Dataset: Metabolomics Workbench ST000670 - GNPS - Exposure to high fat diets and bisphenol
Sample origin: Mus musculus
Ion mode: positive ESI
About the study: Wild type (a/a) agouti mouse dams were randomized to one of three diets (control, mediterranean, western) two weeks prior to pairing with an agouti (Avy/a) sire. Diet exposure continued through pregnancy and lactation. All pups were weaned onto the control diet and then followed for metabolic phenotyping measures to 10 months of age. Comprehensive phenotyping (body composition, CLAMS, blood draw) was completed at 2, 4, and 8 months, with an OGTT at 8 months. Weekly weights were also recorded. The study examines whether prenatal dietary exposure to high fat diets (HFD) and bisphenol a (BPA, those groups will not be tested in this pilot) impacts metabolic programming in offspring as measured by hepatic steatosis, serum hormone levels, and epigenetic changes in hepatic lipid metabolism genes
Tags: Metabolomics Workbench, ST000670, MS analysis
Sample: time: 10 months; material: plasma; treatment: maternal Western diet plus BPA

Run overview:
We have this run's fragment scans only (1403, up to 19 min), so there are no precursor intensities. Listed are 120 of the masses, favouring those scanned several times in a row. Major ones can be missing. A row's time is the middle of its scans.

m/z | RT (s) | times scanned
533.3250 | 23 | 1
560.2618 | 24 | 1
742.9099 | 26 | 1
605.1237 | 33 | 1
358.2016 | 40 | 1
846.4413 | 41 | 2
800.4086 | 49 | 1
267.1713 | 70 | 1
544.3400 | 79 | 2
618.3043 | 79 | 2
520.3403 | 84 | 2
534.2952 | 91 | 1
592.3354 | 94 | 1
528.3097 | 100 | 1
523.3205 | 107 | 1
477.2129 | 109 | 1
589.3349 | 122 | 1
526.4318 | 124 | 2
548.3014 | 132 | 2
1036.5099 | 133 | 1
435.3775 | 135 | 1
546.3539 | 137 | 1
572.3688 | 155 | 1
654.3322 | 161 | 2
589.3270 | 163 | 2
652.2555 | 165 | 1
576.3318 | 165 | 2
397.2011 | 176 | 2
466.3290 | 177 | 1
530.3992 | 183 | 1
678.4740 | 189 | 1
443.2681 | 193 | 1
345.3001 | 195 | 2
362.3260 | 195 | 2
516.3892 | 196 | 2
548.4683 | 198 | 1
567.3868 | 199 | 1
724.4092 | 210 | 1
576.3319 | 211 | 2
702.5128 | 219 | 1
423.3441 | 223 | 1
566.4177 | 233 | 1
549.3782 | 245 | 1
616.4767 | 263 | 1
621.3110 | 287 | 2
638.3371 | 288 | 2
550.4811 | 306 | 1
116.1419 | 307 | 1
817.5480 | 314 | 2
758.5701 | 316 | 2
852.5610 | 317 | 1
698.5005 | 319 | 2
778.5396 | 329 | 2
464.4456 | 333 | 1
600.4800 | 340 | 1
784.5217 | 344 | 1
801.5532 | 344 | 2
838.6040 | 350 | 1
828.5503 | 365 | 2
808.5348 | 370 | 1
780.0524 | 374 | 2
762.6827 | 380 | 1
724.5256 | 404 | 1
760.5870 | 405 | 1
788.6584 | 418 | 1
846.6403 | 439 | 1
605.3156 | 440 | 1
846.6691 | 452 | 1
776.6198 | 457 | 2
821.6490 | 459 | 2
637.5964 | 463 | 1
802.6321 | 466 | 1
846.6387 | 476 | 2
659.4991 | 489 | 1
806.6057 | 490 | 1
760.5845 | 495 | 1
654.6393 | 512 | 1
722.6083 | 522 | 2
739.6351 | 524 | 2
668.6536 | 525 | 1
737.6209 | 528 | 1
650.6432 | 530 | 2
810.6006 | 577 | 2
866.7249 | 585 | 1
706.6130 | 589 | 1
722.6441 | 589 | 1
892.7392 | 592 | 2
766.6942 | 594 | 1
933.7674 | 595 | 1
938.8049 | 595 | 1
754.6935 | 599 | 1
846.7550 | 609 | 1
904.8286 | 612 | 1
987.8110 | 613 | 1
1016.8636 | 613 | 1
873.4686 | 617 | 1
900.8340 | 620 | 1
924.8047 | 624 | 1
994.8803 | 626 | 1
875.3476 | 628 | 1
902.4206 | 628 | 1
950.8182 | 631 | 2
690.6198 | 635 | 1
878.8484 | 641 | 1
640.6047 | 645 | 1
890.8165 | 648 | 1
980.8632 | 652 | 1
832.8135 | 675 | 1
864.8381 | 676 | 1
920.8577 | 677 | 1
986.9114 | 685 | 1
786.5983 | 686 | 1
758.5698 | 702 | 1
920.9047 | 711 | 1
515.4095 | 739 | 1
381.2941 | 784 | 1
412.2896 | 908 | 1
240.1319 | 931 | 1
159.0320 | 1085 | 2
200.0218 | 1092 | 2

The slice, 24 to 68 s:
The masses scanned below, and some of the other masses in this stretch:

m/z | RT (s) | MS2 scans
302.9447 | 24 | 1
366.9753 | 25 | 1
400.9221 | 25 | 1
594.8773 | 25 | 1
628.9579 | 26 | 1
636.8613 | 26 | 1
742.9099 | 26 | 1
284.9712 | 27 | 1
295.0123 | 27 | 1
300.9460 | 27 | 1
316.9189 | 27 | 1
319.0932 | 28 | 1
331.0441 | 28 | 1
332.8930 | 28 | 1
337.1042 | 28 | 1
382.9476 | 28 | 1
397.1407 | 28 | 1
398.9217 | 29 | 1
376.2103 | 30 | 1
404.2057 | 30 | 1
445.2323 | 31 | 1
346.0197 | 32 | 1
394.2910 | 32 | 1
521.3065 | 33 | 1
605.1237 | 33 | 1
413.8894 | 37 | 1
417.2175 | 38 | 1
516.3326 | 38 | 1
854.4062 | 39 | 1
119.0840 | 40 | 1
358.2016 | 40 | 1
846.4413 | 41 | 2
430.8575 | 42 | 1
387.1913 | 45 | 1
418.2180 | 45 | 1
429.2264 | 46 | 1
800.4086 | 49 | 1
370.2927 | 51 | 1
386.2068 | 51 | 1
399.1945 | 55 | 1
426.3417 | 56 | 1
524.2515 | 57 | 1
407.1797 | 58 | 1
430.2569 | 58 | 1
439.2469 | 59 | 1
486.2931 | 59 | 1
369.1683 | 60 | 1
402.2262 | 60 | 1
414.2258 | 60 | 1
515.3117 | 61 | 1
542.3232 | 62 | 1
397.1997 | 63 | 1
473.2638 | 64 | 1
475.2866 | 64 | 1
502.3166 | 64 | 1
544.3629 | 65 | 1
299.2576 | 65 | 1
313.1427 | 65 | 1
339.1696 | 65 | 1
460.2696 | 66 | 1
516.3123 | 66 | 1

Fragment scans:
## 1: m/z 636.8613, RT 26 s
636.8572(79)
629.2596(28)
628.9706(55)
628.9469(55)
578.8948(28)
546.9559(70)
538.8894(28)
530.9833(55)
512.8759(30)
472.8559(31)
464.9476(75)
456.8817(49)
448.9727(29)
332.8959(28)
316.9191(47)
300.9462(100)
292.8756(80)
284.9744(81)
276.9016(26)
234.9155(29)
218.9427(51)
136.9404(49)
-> Reads as inorganic or metal-containing ion.

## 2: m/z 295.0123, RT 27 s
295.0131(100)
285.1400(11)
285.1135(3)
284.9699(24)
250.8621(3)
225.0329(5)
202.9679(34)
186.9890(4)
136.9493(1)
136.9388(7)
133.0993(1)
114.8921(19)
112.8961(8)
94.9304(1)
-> Reads as inorganic or metal-containing ion.

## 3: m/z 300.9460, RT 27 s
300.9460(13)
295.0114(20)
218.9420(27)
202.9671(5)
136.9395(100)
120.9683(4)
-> Reads as inorganic or metal-containing ion.

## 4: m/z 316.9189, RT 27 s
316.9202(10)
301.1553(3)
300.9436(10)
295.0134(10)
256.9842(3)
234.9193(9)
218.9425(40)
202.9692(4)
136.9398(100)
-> Probably not a sample metabolite as such: salt cluster ion, C4H9O8PNaK2+.

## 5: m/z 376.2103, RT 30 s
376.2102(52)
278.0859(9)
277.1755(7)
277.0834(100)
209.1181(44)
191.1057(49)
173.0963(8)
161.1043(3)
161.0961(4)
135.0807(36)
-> Likely Bisphenol A (2,3-dihydroxypropyl) glycidyl ether, CC(C)(c1ccc(OCC(O)CO)cc1)c1ccc(OCC2CO2)cc1 (C21H26O5, [M+NH4]+).
Candidates for C21H26O5 [M+NH4]+, with the chance of each:
- 0.81 Bisphenol A (2,3-dihydroxypropyl) glycidyl ether, CC(C)(c1ccc(OCC(O)CO)cc1)c1ccc(OCC2CO2)cc1
- 0.19 not listed
Fragment ions:
- 135.0807 C9H11O+
- 161.0961 C11H13O+
- 173.0963 C12H13O+
- 191.1057 C12H15O2+
- 209.1181 C12H17O3+
- 376.2102 C21H30NO5+ (precursor)

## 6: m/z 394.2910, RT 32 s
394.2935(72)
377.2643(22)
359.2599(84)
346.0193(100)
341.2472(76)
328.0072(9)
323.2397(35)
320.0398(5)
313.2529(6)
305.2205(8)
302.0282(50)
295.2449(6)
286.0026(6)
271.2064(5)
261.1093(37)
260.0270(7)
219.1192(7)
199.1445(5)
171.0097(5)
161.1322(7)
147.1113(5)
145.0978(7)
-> Losses from the precursor: NH3 to 377.2643. Fragments with one fitting formula: 161.1322 C12H17+.

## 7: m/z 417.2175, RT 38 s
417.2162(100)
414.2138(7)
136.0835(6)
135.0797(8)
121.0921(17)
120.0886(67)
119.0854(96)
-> Tentative formulas, best first: C26H29N2O3+, score 0.72. Top candidate: [M+H]+ of C26H28N2O3. If C26H29N2O3+: peaks explained: 135.0797 C9H11O+, 119.0854 C9H11+.

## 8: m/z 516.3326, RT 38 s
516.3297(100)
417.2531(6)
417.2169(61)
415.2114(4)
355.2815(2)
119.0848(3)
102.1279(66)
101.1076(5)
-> Fragments with one fitting formula: 102.1279 C6H16N+, 101.1076 C5H13N2+.

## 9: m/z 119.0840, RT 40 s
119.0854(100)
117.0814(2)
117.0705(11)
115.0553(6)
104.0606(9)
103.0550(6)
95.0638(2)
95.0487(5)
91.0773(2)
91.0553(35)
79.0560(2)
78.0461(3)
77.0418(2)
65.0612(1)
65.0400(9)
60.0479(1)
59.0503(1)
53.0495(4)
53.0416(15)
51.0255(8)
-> No confident match or formula.

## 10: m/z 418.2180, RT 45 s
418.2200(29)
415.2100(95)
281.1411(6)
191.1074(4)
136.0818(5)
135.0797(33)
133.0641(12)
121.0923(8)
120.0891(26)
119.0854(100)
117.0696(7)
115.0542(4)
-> Fragments with one fitting formula: 119.0854 C9H11+, 117.0696 C9H9+.

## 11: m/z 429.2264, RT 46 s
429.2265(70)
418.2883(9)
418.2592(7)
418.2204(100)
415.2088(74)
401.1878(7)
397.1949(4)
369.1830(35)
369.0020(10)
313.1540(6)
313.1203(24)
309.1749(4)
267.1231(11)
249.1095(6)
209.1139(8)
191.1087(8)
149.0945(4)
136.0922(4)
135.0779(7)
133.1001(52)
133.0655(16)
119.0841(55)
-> Best ion formula, uncertain: C25H33O6+. A better scan would help confirm this.

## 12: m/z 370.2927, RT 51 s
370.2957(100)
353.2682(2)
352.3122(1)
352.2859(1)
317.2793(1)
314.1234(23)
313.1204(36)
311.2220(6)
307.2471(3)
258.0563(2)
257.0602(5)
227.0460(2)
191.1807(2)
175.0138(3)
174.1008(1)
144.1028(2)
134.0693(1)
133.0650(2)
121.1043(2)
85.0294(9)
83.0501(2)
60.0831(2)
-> Best ion formula, uncertain: C21H40NO4+.

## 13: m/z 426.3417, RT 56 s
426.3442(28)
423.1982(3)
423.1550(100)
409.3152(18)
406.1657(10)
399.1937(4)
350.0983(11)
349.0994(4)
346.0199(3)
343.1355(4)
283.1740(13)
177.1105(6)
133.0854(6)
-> Best ion formula, uncertain: C21H48NO7+. A better scan would help confirm this. Much of the strong signal is not assigned to this ion.

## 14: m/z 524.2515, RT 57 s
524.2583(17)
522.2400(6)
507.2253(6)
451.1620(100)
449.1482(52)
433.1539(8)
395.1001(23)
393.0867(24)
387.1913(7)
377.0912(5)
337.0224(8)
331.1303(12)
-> Unassigned.

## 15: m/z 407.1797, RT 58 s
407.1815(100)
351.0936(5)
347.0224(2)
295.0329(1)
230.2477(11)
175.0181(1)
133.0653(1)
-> Best ion formula, uncertain: C23H28NaO5+. Another ion of the same compound would help confirm this.

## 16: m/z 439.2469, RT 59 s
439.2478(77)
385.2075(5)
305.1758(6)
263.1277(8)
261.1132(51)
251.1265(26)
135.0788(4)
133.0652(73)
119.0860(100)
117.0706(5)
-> Best ion formula, uncertain: C27H35O5+.
Fragment ions:
- 117.0706 C9H9+
- 119.0860 C9H11+
- 133.0652 C9H9O+
- 251.1265 C14H19O4+
- 261.1132 C15H17O4+
- 263.1277 C15H19O4+
- 305.1758 C18H25O4+
- 439.2478 C27H35O5+ (precursor)

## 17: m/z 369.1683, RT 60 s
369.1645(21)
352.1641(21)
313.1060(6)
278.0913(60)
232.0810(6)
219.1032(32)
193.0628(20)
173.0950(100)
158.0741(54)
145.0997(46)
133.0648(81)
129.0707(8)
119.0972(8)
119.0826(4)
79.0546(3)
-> Best ion formula, uncertain: C20H26NaO5+. A better scan would help confirm this.
Fragment ions:
- 129.0707 C10H9+
- 133.0648 C9H9O+
- 193.0628 C12H10NaO+
- 219.1032 C13H15O3+
- 313.1060 C16H18NaO5+
- 352.1641 C20H25NaO4+•
- 369.1645 C20H26NaO5+ (precursor)

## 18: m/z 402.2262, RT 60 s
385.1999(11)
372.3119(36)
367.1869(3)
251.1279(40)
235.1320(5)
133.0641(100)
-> Best ion formula, uncertain: C23H32NO5+.
Fragment ions:
- 133.0641 C9H9O+
- 235.1320 C14H19O3+
- 251.1279 C14H19O4+
- 385.1999 C23H29O5+

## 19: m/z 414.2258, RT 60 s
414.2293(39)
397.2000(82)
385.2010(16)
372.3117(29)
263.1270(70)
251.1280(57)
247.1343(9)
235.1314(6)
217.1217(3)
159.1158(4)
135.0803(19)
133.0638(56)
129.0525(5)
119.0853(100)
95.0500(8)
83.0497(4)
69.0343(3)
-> Likely formula C24H28O5 ([M+NH4]+, ion C24H32NO5+).
Fragment ions:
- 95.0500 C6H7O+
- 119.0853 C9H11+
- 133.0638 C9H9O+
- 135.0803 C9H11O+
- 235.1314 C14H19O3+
- 247.1343 C15H19O3+
- 251.1280 C14H19O4+
- 263.1270 C15H19O4+
- 385.2010 C23H29O5+
- 397.2000 C24H29O5+
- 414.2293 C24H32NO5+ (precursor)

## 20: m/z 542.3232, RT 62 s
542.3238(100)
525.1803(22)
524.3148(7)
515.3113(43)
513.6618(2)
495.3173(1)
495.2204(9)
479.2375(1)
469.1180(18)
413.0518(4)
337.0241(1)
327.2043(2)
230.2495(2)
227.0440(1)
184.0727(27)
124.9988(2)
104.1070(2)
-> Level 3: LPC 20:5 | C28H48NO7P | [M+H]+.
Fragment ions:
- 104.1070 C5H14NO+
- 184.0727 C5H15NO4P+
- 230.2495 C14H32NO+
- 515.3113 C27H48O7P+
- 524.3148 C28H47NO6P+
- 542.3238 C28H49NO7P+ (precursor)

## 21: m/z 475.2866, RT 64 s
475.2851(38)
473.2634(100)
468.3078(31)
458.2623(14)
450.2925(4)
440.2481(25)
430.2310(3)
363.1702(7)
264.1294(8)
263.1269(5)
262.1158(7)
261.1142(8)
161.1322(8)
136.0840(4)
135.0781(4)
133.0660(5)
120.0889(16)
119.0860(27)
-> Losses from the precursor: NH3 to 458.2623, H2O + NH3 to 440.2481. Fragments with one fitting formula: 161.1322 C12H17+, 119.0860 C9H11+.

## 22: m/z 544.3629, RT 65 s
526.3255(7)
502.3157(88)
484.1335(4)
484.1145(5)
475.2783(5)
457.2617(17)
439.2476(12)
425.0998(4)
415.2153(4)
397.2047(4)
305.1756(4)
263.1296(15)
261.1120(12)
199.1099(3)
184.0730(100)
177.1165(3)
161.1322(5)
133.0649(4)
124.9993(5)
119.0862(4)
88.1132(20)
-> Losses from the precursor: C3H6 to 502.3157. Fragments with one fitting formula: 88.1132 C5H14N+. Tentative formulas, best first: C32H50NO6+, score 0.49.

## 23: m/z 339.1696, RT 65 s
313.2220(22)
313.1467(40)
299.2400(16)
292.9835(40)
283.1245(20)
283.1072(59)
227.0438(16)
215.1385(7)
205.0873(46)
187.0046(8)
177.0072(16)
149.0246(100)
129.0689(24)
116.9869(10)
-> Losses from the precursor: C4H8 to 283.1072. Tentative formulas, best first: C20H23N2O3+, score 0.40.

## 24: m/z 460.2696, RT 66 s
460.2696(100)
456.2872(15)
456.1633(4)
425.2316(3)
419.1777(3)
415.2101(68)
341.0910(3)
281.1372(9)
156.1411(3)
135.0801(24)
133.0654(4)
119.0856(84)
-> Best ion formula, uncertain: C26H38NO6+.
Fragment ions:
- 119.0856 C9H11+
- 133.0654 C9H9O+
- 135.0801 C9H11O+
- 281.1372 C15H21O5+
- 415.2101 C24H31O6+
- 460.2696 C26H38NO6+ (precursor)

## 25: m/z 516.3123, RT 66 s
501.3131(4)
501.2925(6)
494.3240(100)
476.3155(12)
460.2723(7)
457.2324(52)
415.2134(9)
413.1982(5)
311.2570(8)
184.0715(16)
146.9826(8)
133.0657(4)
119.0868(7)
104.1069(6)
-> Fragments with one fitting formula: 119.0868 C9H11+, 104.1069 C5H14NO+.

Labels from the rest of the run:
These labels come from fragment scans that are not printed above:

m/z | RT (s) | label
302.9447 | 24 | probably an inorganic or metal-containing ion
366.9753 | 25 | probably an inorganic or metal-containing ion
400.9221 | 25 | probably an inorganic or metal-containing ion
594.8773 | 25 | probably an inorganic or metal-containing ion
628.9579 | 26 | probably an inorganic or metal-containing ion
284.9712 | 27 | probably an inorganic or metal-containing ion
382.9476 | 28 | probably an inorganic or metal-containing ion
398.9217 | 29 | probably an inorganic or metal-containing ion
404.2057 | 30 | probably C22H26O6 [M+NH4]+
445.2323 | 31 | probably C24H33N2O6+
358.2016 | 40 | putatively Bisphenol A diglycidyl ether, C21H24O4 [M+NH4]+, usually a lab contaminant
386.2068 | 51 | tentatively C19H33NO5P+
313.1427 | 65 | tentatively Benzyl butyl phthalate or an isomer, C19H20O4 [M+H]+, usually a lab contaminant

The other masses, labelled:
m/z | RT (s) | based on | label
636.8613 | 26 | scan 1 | probably an inorganic or metal-containing ion
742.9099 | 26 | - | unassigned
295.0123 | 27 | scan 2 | probably an inorganic or metal-containing ion
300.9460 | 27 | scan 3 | probably an inorganic or metal-containing ion
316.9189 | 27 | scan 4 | probably a salt cluster ion
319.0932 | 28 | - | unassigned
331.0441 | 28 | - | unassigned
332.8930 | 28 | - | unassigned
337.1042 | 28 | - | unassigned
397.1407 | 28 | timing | probably [M+K]+ of the molecule that gives 376.2103 (C21H26O5), usually a lab contaminant
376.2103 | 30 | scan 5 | likely Bisphenol A (2,3-dihydroxypropyl) glycidyl ether, C21H26O5 [M+NH4]+, usually a lab contaminant
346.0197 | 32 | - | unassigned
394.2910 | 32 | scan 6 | unassigned
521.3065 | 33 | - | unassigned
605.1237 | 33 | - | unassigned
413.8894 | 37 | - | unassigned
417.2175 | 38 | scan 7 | unassigned
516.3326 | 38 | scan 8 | unassigned
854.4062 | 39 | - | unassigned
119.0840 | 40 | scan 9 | unassigned
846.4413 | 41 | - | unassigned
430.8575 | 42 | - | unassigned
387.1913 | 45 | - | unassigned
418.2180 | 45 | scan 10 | unassigned
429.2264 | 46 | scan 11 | tentatively C25H33O6+
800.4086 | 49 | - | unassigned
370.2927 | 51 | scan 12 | tentatively C21H40NO4+
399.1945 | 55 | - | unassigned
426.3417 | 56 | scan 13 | tentatively C21H48NO7+ (the spectrum may be mixed)
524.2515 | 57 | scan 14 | unassigned
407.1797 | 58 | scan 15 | tentatively C23H28NaO5+
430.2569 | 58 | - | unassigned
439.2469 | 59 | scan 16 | tentatively C27H35O5+
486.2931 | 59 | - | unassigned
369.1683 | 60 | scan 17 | tentatively C20H26NaO5+
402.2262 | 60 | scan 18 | tentatively C23H32NO5+
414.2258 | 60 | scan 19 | probably C24H28O5 [M+NH4]+
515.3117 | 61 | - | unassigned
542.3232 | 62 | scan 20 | LPC 20:5, C28H48NO7P [M+H]+
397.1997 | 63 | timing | probably [M+H]+ of the molecule that gives 414.2258 (C24H28O5)
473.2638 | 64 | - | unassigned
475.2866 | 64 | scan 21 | unassigned
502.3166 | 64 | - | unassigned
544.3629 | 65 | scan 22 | unassigned
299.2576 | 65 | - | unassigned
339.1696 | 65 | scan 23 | unassigned
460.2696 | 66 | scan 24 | tentatively C26H38NO6+
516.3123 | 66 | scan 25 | unassigned

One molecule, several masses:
- At 30 s, 2 masses probably come from one molecule, likely Bisphenol A (2,3-dihydroxypropyl) glycidyl ether (C21H26O5), usually a lab contaminant: 376.2103 [M+NH4]+ and 397.1407 [M+K]+.
- At 60 s, 2 masses probably come from one molecule, C24H28O5: 414.2258 [M+NH4]+ and 397.1997 [M+H]+.